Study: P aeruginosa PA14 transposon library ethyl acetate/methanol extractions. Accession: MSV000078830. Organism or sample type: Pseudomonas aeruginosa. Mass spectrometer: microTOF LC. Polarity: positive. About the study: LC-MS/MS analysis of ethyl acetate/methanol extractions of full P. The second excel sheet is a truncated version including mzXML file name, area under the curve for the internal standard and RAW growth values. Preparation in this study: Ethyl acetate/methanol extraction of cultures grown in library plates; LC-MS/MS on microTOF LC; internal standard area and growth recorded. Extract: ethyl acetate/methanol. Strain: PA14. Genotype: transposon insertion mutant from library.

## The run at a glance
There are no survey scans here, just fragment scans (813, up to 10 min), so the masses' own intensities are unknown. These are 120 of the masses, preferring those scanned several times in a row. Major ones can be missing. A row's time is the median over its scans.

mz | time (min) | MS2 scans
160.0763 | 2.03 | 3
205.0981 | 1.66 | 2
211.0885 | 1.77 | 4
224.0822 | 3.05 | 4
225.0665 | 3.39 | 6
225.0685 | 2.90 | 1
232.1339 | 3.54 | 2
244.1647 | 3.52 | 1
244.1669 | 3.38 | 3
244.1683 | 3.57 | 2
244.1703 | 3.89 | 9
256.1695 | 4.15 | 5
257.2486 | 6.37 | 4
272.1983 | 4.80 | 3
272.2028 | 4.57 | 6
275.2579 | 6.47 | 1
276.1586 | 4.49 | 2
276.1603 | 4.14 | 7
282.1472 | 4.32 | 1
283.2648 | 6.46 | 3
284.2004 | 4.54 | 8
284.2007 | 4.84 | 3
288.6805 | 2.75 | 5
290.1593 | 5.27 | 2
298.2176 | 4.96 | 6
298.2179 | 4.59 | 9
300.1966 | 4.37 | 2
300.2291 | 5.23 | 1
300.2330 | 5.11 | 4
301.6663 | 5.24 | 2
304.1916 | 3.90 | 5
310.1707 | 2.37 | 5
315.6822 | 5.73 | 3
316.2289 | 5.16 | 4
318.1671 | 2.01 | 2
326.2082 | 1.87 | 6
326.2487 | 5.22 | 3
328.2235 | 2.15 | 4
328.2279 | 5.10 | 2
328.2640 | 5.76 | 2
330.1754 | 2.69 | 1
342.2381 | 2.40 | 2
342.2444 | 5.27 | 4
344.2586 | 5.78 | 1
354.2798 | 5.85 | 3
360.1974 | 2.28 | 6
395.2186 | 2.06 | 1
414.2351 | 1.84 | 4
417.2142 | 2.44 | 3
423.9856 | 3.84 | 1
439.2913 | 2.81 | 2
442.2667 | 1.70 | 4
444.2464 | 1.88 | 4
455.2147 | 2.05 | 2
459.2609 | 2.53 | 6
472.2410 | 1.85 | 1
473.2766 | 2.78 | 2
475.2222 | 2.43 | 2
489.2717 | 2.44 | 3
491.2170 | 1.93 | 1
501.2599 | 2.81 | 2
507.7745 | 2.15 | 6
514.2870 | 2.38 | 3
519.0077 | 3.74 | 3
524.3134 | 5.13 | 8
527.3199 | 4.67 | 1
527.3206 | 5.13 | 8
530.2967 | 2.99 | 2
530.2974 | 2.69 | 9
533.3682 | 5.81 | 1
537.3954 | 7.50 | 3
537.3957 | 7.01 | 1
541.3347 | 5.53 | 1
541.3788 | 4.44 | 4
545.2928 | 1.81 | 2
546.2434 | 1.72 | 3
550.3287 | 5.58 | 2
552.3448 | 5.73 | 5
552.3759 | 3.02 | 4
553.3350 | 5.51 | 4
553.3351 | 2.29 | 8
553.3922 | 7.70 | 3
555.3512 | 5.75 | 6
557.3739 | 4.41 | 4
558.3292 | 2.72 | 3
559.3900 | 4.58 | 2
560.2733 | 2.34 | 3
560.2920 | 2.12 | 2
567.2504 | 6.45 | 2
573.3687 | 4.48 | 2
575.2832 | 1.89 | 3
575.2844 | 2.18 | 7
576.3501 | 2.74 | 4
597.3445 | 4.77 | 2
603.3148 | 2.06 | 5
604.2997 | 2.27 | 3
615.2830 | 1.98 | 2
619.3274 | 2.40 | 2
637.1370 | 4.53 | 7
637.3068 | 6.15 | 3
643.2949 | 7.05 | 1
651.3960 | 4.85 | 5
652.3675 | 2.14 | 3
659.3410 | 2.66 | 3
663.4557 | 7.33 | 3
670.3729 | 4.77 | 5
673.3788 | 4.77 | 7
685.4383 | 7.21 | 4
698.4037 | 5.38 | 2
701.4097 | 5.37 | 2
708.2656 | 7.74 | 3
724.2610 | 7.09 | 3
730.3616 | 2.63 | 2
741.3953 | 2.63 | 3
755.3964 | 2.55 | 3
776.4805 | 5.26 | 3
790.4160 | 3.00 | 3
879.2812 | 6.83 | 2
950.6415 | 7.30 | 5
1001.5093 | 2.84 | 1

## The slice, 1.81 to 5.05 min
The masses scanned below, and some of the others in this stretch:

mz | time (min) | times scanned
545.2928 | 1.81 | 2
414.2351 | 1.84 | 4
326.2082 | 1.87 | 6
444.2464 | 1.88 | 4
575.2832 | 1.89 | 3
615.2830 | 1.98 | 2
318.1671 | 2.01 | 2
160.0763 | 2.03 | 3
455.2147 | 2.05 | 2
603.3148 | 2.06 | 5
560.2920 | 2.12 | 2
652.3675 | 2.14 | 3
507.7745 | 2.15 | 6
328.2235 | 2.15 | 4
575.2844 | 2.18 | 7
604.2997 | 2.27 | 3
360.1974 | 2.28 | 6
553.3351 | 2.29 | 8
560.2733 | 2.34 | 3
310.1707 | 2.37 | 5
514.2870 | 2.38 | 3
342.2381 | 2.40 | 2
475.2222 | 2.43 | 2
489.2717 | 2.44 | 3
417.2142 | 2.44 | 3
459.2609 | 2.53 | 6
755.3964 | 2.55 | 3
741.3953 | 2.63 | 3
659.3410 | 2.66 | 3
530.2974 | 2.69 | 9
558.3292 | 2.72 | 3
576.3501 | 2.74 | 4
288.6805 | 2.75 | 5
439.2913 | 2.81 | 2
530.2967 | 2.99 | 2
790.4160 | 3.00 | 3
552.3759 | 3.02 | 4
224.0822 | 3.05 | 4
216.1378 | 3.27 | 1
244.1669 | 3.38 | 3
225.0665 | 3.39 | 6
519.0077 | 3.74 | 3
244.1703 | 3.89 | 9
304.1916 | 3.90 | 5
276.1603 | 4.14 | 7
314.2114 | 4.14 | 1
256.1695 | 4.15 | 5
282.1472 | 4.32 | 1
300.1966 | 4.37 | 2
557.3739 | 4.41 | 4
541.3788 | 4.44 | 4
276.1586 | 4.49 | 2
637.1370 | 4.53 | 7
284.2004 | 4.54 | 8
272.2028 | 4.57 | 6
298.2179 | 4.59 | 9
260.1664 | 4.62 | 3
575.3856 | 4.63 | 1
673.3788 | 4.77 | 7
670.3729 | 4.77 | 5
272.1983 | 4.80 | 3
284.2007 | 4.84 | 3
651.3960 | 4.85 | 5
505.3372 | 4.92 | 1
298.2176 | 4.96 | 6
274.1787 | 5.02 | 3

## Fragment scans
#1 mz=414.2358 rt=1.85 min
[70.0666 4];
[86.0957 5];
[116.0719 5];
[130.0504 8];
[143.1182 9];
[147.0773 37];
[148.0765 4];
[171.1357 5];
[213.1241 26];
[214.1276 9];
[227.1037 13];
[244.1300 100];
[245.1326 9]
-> C18H32N5O6+; most likely C18H31N5O6 as [M+H]+. No structure assigned. Estimated probability 0.95.
Possible structures for C18H31N5O6 [M+H]+ (probability): CCC(C)C(NC(=O)CN)C(=O)N1CCCC1C(=O)NC(CCC(N)=O)C(=O)O (in silico) 0.11; CC(C)CC(NC(=O)CN)C(=O)N1CCCC1C(=O)NC(CCC(N)=O)C(=O)O (in silico) 0.05; not listed 0.84

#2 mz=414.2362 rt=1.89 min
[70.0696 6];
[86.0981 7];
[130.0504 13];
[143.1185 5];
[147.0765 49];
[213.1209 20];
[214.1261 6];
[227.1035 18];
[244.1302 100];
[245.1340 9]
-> C18H32N5O6+; most likely C18H31N5O6 as [M+H]+. No structure assigned. Estimated probability 0.95. Class: Polypeptides.
Possible structures for C18H31N5O6 [M+H]+ (probability): CCC(C)C(NC(=O)CN)C(=O)N1CCCC1C(=O)NC(CCC(N)=O)C(=O)O (in silico) 0.11; CC(C)CC(NC(=O)CN)C(=O)N1CCCC1C(=O)NC(CCC(N)=O)C(=O)O (in silico) 0.05; not listed 0.84

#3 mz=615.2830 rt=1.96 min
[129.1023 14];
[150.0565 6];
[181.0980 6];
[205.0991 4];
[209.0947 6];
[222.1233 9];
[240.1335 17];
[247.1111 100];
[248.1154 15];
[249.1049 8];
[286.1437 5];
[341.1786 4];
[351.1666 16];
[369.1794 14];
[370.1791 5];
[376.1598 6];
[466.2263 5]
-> C26H43N6O9S+; most likely C26H42N6O9S as [M+H]+. No structure assigned. Estimated probability 0.92.
Possible structures for C26H42N6O9S [M+H]+ (probability): CSCCC(NC(=O)C1CCCN1C(=O)C(CCC(=O)O)NC(=O)C(CCCCN)NC(=O)C1CCC(=O)N1)C(=O)O (in silico) 0.23; not listed 0.77

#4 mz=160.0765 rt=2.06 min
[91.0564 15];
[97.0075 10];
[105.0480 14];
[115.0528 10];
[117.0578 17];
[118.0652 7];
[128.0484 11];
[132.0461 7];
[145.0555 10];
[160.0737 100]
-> C10H10NO+; most likely C10H9NO as [M+H]+. No structure assigned. Estimated probability 0.97.
Possible structures for C10H9NO [M+H]+ (probability): 1-methyl-2-quinolinone, Cn1c(=O)ccc2ccccc21 0.33; Hydroxymethylquinoline, Cc1cc(O)c2ccccc2n1 0.06; 2-methylisoquinolin-8-one, Cn1ccc2cccc(=O)c-2c1 0.04; not listed 0.57

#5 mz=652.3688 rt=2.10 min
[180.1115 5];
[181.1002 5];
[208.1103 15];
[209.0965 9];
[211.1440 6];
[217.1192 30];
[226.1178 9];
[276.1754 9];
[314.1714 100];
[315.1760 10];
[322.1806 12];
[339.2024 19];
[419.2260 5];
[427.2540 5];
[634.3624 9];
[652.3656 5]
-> C30H50N7O9+; most likely C30H49N7O9 as [M+H]+. No structure assigned. Estimated probability 0.96.
Possible structures for C30H49N7O9 [M+H]+ (probability): CC(C)CC(NC(=O)C1CCCN1C(=O)C(N)CCC(N)=O)C(=O)N1CCCC1C(=O)N1CCCC1C(=O)NC(C(=O)O)C(C)O (in silico) 0.16; not listed 0.84

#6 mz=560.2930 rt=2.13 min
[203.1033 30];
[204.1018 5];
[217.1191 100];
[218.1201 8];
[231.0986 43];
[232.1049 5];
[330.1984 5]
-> C24H42N5O10+; most likely C24H41N5O10 as [M+H]+. No structure assigned. Estimated probability 0.99. Class: Polypeptides.
Possible structures for C24H41N5O10 [M+H]+ (probability): CCC(C)C(NC(=O)C(CCC(=O)O)NC(=O)C(N)C(C)O)C(=O)N1CCCC1C(=O)NC(C(=O)O)C(C)O (in silico) 0.12; CC(C)CC(NC(=O)C(CCC(=O)O)NC(=O)C(N)C(C)O)C(=O)N1CCCC1C(=O)NC(C(=O)O)C(C)O (in silico) 0.07; not listed 0.81

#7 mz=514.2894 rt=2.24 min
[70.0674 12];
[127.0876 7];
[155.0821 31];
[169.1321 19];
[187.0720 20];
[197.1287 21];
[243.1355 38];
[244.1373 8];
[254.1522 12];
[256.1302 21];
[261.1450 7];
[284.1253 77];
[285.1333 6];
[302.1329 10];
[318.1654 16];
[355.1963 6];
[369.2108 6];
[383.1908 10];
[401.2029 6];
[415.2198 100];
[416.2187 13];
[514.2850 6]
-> C23H40N5O8+; most likely C23H39N5O8 as [M+H]+. No structure assigned. Estimated probability 0.95.

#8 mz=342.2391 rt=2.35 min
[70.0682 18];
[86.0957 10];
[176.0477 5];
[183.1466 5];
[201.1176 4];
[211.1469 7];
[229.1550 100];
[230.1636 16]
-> diprotin A, CCC(C)C(N)C(=O)N1CCCC1C(=O)NC(C(=O)O)C(C)CC or a close isomer (C17H31N3O4, [M+H]+). Estimated probability 0.92.
Possible structures for C17H31N3O4 [M+H]+ (probability): diprotin A, CCC(C)C(N)C(=O)N1CCCC1C(=O)NC(C(=O)O)C(C)CC 0.14; Leu-Pro-Ile, CCC(C)C(NC(=O)C1CCCN1C(=O)C(N)CC(C)C)C(=O)O 0.04; Ile-Pro-Leu, CCC(C)C(N)C(=O)N1CCCC1C(=O)NC(CC(C)C)C(=O)O 0.04; not listed 0.78

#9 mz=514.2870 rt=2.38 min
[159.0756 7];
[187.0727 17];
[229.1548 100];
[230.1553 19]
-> C23H40N5O8+; most likely C23H39N5O8 as [M+H]+. No structure assigned. Estimated probability 0.94.

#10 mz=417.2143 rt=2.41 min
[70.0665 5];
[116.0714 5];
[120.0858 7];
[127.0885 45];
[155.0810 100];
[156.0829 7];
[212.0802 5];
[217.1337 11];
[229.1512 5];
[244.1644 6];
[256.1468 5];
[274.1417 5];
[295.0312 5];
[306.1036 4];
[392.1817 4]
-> C21H29N4O5+; most likely C21H28N4O5 as [M+H]+. No structure assigned. Estimated probability 0.92.
Possible structures for C21H28N4O5 [M+H]+ (probability): NC(Cc1ccccc1)C(=O)N1CCCC1C(=O)NCC(=O)N1CCCC1C(=O)O 0.34; NCC(=O)N1CCCC1C(=O)NC(Cc1ccccc1)C(=O)N1CCCC1C(=O)O (in silico) 0.12; not listed 0.54

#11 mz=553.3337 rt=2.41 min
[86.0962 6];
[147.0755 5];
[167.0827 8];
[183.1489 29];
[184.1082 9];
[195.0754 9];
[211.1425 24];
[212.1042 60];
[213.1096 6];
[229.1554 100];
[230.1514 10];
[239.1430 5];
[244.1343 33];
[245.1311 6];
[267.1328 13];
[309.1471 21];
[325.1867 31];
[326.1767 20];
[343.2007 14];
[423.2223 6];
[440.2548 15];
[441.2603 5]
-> C26H45N6O7+; most likely C26H44N6O7 as [M+H]+. No structure assigned. Estimated probability 0.96.

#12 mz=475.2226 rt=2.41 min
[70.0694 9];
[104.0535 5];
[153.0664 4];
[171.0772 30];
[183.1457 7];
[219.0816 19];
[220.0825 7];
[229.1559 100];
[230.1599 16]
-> Ion formula C20H35N4O7S+; adduct and structure open. Estimated probability 1.00.

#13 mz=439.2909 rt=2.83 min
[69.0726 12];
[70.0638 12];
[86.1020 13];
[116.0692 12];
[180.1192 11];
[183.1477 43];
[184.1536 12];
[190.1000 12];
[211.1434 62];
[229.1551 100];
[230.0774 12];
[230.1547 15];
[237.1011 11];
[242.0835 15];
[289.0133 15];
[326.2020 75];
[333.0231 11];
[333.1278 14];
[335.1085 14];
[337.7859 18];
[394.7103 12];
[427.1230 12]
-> C22H39N4O5+; most likely C22H38N4O5 as [M+H]+. No structure assigned. Estimated probability 0.85. Class: Polypeptides. A better scan would help confirm this.

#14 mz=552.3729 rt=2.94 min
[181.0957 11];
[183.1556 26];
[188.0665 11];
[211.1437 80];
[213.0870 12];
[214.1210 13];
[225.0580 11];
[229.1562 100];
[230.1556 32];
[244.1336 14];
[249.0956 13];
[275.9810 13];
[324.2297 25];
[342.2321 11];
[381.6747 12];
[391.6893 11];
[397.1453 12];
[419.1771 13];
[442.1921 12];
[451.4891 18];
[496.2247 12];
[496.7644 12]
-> C28H50N5O6+; most likely C28H49N5O6 as [M+H]+. No structure assigned. A better scan would help confirm this. Estimated probability 0.76.
Possible structures for C28H49N5O6 [M+H]+ (probability): CCC(C)C(N)C(=O)N1CCCC1C(=O)NC(C(=O)N1CCCC1C(=O)NC(C(=O)O)C(C)CC)C(C)CC (in silico) 0.11; CC(C)CC(N)C(=O)N1CCCC1C(=O)NC(CC(C)C)C(=O)N1CCCC1C(=O)NC(CC(C)C)C(=O)O 0.04; not listed 0.85

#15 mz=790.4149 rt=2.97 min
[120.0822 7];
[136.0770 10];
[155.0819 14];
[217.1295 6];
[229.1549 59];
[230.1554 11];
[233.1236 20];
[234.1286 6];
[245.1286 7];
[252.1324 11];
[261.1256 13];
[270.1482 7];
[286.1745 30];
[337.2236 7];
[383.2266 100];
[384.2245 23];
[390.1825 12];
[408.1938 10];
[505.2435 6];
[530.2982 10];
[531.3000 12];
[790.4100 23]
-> C41H56N7O9+; most likely C41H55N7O9 as [M+H]+. No structure assigned. A better scan would help confirm this. Estimated probability 0.81.
Possible structures for C41H55N7O9 [M+H]+ (probability): CCC(C)C(NC(=O)C1CCCN1C(=O)CNC(=O)C1CCCN1C(=O)C(Cc1ccccc1)NC(=O)C1CCCN1C(=O)C(N)Cc1ccc(O)cc1)C(=O)O 0.49; not listed 0.51

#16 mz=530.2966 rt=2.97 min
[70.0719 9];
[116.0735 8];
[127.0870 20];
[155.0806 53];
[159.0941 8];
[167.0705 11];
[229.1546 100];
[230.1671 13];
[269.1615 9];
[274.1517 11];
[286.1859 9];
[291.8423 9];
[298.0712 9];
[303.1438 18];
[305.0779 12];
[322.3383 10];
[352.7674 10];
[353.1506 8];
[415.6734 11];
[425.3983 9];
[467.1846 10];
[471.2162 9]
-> Tentatively CCC(C)C(NC(=O)C1CCCN1C(=O)CNC(=O)C1CCCN1C(=O)C(N)Cc1ccccc1)C(=O)O or a related isomer (C27H39N5O6, [M+H]+). A better scan would help confirm this. Estimated probability 0.51.
Possible structures for C27H39N5O6 [M+H]+ (probability): CCC(C)C(NC(=O)C1CCCN1C(=O)CNC(=O)C1CCCN1C(=O)C(N)Cc1ccccc1)C(=O)O 0.29; CC(C)CC(NC(=O)C1CCCN1C(=O)CNC(=O)C1CCCN1C(=O)C(N)Cc1ccccc1)C(=O)O (in silico) 0.07; CCC(C)C(NC(=O)C1CCCN1C(=O)C(Cc1ccccc1)NC(=O)C1CCCN1C(=O)CN)C(=O)O 0.03; not listed 0.61

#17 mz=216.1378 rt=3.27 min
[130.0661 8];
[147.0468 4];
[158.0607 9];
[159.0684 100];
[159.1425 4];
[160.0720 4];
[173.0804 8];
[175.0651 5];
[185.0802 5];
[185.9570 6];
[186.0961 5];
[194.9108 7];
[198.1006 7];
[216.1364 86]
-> Tentatively 4-pentyl-1H-quinolin-2-one, CCCCCc1cc(=O)[nH]c2ccccc12 or a related isomer (C14H17NO, [M+H]+). A better scan would help confirm this. Estimated probability 0.51.

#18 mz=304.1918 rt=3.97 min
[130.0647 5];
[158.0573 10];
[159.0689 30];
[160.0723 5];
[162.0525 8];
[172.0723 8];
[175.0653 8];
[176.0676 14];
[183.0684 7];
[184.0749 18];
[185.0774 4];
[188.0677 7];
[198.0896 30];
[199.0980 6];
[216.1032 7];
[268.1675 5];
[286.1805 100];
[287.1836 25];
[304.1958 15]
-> Neutral losses: H2O to 286.1805. Tentative composition C18H26NO3+. Estimated probability 0.61.

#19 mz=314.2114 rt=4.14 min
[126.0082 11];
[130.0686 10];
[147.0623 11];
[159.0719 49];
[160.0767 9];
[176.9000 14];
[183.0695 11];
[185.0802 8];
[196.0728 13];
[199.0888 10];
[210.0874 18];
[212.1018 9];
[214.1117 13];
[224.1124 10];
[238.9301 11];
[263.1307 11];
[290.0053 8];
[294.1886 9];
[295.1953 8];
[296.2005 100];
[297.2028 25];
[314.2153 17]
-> Neutral losses: H2O to 296.2005. Tentative composition C20H28NO2+. Some main peaks are unassigned, so the spectrum may be mixed.

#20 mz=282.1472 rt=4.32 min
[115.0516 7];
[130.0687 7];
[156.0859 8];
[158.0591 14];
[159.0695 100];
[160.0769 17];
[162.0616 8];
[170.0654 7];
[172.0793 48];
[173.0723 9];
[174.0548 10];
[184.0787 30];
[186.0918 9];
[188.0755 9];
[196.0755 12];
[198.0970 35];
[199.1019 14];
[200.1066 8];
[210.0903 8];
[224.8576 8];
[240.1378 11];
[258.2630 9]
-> Neutral losses: C2H2O to 240.1378. C18H20NO2+; most likely C18H19NO2 as [M+H]+. No structure assigned. A better scan would help confirm this. Estimated probability 0.73.

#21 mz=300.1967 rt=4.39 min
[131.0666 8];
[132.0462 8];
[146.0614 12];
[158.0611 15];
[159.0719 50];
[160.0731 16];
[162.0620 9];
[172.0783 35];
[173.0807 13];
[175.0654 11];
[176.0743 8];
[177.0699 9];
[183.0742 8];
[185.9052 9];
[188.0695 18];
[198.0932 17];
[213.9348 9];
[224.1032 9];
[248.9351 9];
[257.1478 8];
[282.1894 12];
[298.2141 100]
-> Tentative composition C19H26NO2+. Some main peaks are unassigned, so the spectrum may be mixed.

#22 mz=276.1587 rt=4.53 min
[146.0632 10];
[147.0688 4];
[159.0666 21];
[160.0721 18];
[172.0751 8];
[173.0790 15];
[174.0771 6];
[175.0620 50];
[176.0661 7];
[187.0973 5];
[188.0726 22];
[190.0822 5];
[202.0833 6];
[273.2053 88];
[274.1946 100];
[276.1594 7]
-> Ion formula C16H22NO3+; adduct and structure open. A better scan would help confirm this. Some main peaks are unassigned, so the spectrum may be mixed.

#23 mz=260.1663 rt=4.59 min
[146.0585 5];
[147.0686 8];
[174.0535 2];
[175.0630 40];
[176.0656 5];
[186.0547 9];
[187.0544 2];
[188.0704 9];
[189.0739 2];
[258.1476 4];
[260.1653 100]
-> C16H22NO2+; most likely C16H21NO2 as [M+H]+. No structure assigned. Estimated probability 0.78.
Possible structures for C16H21NO2 [M+H]+ (probability): 2-heptyl-3-hydroxy-4(1H)-Quinolone, CCCCCCCc1nc2ccccc2c(O)c1O 0.39; not listed 0.61

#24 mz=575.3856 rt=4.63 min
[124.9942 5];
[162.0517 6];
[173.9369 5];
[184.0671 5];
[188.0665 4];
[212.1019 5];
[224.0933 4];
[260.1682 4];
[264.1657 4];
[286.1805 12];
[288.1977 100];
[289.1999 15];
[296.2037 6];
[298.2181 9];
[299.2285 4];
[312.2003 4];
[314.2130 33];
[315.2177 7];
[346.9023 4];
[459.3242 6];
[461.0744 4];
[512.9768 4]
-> C36H51N2O4+; most likely C18H25NO2 as [2M+H]+. No structure assigned. This ion alone may not settle the call. Estimated probability 0.85.

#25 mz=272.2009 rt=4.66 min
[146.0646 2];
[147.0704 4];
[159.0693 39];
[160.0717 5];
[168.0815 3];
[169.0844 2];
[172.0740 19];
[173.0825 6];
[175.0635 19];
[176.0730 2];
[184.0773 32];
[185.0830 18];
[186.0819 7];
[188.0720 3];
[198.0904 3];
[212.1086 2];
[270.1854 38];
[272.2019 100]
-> C18H26NO+; most likely C18H25NO as [M+H]+. No structure assigned.

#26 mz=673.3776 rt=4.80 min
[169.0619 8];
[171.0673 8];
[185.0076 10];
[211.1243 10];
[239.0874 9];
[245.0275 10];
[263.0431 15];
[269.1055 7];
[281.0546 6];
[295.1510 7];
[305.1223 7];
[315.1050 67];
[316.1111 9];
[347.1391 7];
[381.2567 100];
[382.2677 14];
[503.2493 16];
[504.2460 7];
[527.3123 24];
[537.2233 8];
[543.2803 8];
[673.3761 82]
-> Neutral losses: C6H10O4 to 527.3123. Tentatively Rha-Rha-C10-C10, CCCCCCCC(CC(=O)O)OC(=O)CC(CCCCCCC)OC1OC(C)C(O)C(O)C1OC1OC(C)C(O)C(O)C1O or a related isomer (C32H58O13, [M+Na]+). A better scan would help confirm this. Estimated probability 0.61.

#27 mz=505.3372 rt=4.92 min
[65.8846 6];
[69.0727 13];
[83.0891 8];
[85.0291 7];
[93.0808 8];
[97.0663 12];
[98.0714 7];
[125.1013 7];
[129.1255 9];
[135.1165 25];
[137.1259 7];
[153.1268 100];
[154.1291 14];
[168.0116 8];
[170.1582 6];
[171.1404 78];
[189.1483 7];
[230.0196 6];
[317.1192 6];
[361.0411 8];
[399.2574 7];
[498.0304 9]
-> Likely Rha-C10-C10, CCCCCCCC(CC(=O)O)OC(=O)CC(CCCCCCC)OC1OC(C)C(O)C(O)C1O or a close isomer (C26H48O9, [M+H]+). Estimated probability 0.74.

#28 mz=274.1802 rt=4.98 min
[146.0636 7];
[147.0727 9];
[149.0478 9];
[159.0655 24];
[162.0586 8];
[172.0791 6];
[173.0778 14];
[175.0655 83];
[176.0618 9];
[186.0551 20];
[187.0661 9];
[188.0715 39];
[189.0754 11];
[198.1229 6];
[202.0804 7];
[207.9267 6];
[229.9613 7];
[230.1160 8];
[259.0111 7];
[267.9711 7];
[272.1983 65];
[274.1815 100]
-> Tentative composition C17H24NO2+. A better scan would help confirm this. Some main peaks are unassigned, so the spectrum may be mixed.

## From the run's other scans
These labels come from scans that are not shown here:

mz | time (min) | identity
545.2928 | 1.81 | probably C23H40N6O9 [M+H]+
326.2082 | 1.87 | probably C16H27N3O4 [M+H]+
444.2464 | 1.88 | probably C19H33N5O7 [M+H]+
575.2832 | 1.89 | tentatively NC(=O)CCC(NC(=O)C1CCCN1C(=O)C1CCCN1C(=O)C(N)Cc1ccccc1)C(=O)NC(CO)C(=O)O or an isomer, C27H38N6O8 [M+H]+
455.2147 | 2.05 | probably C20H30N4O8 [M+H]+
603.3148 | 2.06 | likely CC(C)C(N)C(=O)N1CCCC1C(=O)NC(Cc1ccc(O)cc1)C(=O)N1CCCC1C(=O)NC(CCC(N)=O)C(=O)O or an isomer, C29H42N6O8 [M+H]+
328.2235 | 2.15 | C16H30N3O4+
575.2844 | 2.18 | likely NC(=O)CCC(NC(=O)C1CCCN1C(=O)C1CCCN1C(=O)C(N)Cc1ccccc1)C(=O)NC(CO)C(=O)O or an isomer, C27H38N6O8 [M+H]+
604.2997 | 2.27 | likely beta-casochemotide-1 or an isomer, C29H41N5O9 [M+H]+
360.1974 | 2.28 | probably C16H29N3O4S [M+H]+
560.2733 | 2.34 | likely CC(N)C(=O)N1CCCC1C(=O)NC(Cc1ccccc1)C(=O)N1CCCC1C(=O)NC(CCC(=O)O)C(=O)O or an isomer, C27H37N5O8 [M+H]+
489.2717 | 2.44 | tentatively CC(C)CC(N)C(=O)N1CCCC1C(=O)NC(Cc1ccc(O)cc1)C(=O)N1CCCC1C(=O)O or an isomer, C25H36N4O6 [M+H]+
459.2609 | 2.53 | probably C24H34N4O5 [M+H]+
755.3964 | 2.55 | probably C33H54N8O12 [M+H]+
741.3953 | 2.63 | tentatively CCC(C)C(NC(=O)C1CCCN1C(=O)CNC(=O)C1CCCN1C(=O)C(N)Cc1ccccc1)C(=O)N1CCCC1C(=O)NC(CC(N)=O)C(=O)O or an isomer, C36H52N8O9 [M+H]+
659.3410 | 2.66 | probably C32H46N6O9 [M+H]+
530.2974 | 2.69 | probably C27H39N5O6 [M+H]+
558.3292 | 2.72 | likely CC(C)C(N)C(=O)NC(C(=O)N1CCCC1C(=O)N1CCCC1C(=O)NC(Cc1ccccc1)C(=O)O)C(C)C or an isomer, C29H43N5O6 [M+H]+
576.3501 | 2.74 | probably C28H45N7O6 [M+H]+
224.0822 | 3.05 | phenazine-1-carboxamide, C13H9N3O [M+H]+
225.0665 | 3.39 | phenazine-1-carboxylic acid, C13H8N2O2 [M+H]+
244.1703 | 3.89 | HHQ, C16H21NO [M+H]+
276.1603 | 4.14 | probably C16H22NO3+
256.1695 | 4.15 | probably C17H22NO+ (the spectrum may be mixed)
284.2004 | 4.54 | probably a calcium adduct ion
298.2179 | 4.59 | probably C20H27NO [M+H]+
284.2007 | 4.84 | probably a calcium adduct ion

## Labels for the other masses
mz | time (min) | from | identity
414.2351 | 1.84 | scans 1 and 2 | probably C18H31N5O6 [M+H]+
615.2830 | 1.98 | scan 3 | probably C26H42N6O9S [M+H]+
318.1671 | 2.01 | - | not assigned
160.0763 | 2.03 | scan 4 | probably C10H9NO [M+H]+
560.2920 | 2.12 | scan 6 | probably C24H41N5O10 [M+H]+
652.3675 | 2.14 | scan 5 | probably C30H49N7O9 [M+H]+
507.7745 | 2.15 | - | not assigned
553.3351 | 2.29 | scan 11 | probably C26H44N6O7 [M+H]+
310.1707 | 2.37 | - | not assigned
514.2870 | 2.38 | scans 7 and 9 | probably C23H39N5O8 [M+H]+
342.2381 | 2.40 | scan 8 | diprotin A or an isomer, C17H31N3O4 [M+H]+
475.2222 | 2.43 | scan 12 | C20H35N4O7S+
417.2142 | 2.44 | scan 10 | probably C21H28N4O5 [M+H]+
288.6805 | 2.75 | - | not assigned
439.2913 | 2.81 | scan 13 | probably C22H38N4O5 [M+H]+
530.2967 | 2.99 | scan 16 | tentatively CCC(C)C(NC(=O)C1CCCN1C(=O)CNC(=O)C1CCCN1C(=O)C(N)Cc1ccccc1)C(=O)O or an isomer, C27H39N5O6 [M+H]+
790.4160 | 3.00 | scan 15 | probably C41H55N7O9 [M+H]+
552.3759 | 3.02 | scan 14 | probably C28H49N5O6 [M+H]+
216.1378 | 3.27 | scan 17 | tentatively 4-pentyl-1H-quinolin-2-one or an isomer, C14H17NO [M+H]+
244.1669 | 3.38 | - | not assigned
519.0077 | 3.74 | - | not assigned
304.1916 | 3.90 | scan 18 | tentatively C18H26NO3+
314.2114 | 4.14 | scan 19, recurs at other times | tentatively C20H28NO2+ (the spectrum may be mixed) (perhaps background, or a peak's tail)
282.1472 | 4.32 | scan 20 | probably C18H19NO2 [M+H]+
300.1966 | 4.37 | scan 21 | tentatively C19H26NO2+ (the spectrum may be mixed)
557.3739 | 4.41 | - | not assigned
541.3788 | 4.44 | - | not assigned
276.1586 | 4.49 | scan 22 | probably C16H22NO3+ (the spectrum may be mixed)
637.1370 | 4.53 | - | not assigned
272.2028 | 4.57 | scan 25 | probably C18H25NO [M+H]+
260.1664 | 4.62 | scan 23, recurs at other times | probably C16H21NO2 [M+H]+ (perhaps background, or a peak's tail)
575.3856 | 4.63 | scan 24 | probably C18H25NO2 [2M+H]+
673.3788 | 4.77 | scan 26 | tentatively Rha-Rha-C10-C10 or an isomer, C32H58O13 [M+Na]+
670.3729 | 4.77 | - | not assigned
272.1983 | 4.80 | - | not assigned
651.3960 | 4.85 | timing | probably [M+H]+ of the molecule that gives 673.3788 (tentatively Rha-Rha-C10-C10 or an isomer)
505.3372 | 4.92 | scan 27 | likely Rha-C10-C10 or an isomer, C26H48O9 [M+H]+
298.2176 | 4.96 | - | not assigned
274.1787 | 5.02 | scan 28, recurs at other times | tentatively C17H24NO2+ (the spectrum may be mixed) (perhaps background, or a peak's tail)

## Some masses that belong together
- At 4.77 min, 2 masses probably come from one molecule, tentatively Rha-Rha-C10-C10 or an isomer (C32H58O13): 673.3788 [M+Na]+ and 651.3960 [M+H]+.